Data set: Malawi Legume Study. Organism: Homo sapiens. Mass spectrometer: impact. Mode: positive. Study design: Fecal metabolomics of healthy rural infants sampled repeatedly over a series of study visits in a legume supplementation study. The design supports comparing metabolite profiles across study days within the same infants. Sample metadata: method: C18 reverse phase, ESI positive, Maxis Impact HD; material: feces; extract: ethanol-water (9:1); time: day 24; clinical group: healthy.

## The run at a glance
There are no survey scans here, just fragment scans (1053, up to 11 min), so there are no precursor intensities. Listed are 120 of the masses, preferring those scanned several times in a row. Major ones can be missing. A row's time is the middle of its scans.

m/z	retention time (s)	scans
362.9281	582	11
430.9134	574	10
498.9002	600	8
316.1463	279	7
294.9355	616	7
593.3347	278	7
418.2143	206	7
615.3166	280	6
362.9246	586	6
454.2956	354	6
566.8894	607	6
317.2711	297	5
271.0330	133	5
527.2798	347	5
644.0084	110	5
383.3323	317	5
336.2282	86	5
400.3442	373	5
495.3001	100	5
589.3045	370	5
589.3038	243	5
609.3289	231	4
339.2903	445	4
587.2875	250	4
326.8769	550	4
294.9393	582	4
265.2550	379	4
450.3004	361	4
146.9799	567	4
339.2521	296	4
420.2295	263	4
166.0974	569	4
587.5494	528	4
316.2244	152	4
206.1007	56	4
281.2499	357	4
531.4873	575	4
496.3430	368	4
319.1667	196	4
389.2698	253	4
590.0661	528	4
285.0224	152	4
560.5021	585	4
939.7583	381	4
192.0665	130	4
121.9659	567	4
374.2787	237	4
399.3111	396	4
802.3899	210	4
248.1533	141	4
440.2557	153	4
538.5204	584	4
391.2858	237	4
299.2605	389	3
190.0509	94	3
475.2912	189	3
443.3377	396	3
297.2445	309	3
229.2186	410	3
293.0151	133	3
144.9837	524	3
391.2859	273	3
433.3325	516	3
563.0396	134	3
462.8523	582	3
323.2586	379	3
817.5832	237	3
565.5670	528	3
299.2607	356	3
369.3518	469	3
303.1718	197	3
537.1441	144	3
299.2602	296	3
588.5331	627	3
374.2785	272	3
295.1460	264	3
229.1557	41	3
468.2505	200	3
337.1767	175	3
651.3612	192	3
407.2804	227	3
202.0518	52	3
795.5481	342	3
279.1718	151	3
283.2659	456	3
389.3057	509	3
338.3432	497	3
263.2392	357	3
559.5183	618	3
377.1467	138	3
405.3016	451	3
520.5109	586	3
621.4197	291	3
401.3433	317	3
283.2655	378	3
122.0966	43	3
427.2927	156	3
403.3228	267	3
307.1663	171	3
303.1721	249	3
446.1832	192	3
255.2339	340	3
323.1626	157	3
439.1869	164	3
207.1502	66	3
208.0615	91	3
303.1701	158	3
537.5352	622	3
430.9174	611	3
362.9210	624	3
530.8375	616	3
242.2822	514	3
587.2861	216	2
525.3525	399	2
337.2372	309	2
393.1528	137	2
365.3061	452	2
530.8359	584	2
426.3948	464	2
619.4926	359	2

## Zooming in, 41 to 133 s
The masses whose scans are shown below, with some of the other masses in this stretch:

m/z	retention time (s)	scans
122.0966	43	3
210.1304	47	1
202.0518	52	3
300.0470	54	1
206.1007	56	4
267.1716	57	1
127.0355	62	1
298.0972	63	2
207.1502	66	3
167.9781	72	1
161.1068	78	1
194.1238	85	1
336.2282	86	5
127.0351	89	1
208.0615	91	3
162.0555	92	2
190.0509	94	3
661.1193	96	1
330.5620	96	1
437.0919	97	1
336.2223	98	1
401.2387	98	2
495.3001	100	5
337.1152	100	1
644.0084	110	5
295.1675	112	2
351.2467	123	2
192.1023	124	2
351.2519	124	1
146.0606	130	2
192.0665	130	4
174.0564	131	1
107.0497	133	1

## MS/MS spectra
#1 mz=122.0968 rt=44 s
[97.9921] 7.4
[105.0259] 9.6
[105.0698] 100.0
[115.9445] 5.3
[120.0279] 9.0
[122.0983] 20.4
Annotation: The ion is C8H12N+.
Peak assignments: 105.0698: C8H9+ (NH3 lost)

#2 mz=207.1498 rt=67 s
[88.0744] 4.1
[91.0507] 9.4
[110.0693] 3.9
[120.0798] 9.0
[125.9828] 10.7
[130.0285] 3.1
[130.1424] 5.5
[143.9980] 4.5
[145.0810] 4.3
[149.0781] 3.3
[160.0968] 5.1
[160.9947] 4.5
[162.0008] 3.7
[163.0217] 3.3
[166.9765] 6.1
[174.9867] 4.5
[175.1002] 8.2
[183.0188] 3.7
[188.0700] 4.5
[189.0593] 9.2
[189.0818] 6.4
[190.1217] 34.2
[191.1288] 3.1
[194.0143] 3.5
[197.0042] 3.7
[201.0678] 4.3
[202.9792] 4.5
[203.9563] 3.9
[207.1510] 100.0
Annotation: Ion C12H19N2O+, likely [M+H]+ of C12H18N2O; structure open.

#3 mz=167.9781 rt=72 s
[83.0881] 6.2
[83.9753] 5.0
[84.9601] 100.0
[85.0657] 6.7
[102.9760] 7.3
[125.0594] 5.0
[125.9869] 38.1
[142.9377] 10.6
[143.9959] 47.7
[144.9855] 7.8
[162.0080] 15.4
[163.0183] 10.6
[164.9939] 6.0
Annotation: Reads as inorganic or metal-containing ion. A better scan would help confirm this.

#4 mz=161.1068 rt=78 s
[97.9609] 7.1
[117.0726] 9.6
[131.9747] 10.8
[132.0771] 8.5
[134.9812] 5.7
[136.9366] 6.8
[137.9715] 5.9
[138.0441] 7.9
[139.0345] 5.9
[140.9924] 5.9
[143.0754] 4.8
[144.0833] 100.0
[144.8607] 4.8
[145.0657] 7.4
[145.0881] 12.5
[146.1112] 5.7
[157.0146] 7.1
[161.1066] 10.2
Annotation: Ion formula probably C10H13N2+. A better scan would help confirm this.

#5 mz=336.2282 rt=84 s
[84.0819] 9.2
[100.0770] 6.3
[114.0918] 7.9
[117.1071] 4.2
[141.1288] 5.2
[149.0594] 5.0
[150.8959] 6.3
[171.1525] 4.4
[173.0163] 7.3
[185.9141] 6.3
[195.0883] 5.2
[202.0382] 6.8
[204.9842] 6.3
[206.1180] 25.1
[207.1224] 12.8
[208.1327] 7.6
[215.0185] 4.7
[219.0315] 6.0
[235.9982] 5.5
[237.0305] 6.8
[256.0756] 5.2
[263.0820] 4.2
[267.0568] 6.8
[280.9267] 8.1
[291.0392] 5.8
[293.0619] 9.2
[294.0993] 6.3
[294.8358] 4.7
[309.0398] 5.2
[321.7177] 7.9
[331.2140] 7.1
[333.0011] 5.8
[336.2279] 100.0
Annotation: The ion is C18H30N3O3+. A better scan would help confirm this.

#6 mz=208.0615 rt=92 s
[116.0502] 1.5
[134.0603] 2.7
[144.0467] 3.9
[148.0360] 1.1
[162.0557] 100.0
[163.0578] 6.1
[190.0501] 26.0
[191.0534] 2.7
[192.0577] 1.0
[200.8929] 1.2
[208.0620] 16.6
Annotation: The ion is C10H10NO4+.
Peak assignments: 162.0557: C9H8NO2+ (CH2O2 lost) | 190.0501: C10H8NO3+ (H2O lost) | 208.0620: C10H10NO4+ precursor

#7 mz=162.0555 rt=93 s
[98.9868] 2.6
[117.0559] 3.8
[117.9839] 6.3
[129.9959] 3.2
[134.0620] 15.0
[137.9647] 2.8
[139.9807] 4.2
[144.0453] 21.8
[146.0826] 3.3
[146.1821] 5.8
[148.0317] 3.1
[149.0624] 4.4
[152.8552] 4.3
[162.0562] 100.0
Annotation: Ion formula probably C9H8NO2+. May be an in-source fragment.

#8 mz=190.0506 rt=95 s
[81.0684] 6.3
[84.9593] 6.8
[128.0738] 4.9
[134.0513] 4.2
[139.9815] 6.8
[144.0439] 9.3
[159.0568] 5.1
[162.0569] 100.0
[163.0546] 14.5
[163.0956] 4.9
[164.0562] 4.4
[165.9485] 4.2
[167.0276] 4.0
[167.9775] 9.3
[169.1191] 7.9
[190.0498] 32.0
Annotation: The ion is C10H8NO3+. A better scan would help confirm this.

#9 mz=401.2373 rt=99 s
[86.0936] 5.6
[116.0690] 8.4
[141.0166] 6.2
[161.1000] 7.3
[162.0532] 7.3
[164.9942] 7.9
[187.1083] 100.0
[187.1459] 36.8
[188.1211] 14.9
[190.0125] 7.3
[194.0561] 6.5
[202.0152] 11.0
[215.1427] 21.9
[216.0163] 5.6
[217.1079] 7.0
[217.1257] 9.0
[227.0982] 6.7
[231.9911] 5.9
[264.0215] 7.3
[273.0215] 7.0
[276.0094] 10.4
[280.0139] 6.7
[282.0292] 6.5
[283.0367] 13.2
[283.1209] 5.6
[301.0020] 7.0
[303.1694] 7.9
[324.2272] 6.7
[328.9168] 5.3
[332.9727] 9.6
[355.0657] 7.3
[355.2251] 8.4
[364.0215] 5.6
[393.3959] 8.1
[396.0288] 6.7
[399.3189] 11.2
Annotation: Ion formula probably C18H33N4O6+. A better scan would help confirm this.
Peak assignments: 187.1083: C8H15N2O3+ | 194.0561: C8H8N3O3+ | 215.1427: C15H19O+ | 227.0982: C5H15N4O6+ | 303.1694: C17H23N2O3+ | 324.2272: C17H30N3O3+ (CH3NO3 lost)

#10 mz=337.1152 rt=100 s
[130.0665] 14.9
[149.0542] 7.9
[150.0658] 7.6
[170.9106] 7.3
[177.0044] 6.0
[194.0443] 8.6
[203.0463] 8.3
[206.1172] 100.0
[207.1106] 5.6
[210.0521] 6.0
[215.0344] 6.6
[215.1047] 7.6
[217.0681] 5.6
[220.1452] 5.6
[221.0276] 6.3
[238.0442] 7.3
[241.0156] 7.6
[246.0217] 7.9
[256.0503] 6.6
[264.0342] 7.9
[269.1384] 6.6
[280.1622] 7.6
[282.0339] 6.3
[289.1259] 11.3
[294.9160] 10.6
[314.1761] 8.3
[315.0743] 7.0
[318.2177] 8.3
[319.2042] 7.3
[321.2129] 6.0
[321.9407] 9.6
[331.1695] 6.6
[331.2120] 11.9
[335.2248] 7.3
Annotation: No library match. Formula candidates: C14H17N4O6+, score 0.10. Fragments with one fitting formula: 130.0665 C9H8N+.

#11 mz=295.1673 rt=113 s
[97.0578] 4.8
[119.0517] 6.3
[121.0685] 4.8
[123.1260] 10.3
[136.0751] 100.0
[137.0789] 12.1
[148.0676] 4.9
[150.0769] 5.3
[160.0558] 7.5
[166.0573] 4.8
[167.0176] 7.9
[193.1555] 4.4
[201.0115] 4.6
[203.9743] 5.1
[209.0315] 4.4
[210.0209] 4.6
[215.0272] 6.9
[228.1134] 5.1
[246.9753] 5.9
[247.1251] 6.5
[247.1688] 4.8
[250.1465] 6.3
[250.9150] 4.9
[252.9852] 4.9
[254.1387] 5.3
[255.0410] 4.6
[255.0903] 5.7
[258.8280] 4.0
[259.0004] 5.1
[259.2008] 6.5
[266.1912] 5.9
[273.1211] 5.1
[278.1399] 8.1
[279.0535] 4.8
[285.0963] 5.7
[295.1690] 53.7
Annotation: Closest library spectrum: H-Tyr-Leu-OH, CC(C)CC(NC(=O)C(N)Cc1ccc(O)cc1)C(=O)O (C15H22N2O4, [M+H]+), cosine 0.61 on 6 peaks; too weak to name it. Formula candidates: C12H27N2O4S+, score 0.25; C15H23N2O4+, score 0.17.

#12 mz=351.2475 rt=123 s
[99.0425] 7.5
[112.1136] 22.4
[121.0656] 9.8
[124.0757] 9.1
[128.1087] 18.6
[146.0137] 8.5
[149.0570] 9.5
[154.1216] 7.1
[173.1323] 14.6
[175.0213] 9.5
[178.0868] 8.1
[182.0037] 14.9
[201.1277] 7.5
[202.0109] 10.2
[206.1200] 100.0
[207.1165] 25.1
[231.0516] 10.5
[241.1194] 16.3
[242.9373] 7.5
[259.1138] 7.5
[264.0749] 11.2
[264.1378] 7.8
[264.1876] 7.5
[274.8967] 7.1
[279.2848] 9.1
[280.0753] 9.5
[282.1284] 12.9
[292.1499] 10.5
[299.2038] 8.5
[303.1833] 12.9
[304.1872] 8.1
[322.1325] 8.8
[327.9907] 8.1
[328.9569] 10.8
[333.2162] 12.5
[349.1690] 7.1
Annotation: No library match. No confident formula. Fragments with one fitting formula: 173.1323 C13H17+, 121.0656 C8H9O+.

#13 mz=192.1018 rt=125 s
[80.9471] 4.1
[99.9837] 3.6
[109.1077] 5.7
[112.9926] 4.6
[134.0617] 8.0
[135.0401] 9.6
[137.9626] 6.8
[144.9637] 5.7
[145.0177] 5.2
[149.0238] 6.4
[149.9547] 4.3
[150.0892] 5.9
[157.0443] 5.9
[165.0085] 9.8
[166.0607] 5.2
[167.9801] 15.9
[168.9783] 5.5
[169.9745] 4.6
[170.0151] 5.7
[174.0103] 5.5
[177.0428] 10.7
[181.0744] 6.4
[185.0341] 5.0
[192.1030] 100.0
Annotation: The ion is C11H14NO2+. A better scan would help confirm this.

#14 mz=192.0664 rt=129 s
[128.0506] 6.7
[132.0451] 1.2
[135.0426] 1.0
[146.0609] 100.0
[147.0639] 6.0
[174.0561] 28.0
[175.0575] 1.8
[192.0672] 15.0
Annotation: Likely (2-oxo-2,3-dihydro-1H-indol-3-yl)acetic acid, O=C(O)CC1C(O)=Nc2ccccc21 (C10H9NO3, [M+H]+).
Peak assignments: 128.0506: C9H6N+ (CH2O2 + H2O lost) | 146.0609: C9H8NO+ (CH2O2 lost) | 174.0561: C10H8NO2+ (H2O lost) | 192.0672: C10H10NO3+ precursor
Structure candidates for C10H9NO3 [M+H]+, most likely first: (2-oxo-2,3-dihydro-1H-indol-3-yl)acetic acid, O=C(O)CC1C(O)=Nc2ccccc21 (0.78) | 4-hydroxy-1,2-dihydroquinoline-2-carboxylic acid, O=C(O)C1C=C(O)c2ccccc2N1 (0.03) | other (0.19)

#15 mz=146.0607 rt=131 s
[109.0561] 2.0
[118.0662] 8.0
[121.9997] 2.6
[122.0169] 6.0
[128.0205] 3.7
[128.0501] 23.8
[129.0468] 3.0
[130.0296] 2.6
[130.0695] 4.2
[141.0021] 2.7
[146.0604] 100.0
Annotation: The ion is C9H8NO+. A better scan would help confirm this.
Peak assignments: 118.0662: C8H8N+ (CO lost) | 128.0501: C9H6N+ (H2O lost) | 146.0604: C9H8NO+ precursor

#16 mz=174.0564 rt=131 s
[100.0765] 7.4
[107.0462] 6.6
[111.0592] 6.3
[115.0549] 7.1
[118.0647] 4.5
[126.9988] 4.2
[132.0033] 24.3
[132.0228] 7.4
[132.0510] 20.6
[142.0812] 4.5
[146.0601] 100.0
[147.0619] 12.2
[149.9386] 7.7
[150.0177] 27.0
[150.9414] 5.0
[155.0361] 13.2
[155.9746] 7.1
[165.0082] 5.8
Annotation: Ion formula probably C10H8NO2+. A better scan would help confirm this.
Peak assignments: 115.0549: C9H7+ (CHNO2 lost) | 118.0647: C8H8N+ (C2O2 lost) | 146.0601: C9H8NO+ (CO lost)

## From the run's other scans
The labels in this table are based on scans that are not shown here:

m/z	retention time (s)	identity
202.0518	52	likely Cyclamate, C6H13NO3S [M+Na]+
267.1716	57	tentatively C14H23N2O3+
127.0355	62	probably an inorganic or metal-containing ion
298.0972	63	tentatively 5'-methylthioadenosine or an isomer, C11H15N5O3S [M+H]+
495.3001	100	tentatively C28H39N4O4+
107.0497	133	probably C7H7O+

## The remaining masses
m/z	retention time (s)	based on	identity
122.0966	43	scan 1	C8H12N+
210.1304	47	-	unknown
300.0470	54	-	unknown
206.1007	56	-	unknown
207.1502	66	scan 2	probably C12H18N2O [M+H]+
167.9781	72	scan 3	probably an inorganic or metal-containing ion
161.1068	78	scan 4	tentatively C10H13N2+
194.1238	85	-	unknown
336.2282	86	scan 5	probably C18H30N3O3+
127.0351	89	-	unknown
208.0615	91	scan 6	C10H10NO4+
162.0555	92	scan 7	tentatively C9H8NO2+
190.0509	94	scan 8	probably C10H8NO3+
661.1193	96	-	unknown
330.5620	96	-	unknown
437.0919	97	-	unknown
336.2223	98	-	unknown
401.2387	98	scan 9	tentatively C18H33N4O6+
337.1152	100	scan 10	unknown
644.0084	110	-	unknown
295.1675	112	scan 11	unknown
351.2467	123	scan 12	unknown
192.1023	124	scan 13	probably C11H14NO2+
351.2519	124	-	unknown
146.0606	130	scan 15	probably C9H8NO+
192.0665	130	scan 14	likely (2-oxo-2,3-dihydro-1H-indol-3-yl)acetic acid, C10H9NO3 [M+H]+
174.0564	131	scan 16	tentatively C10H8NO2+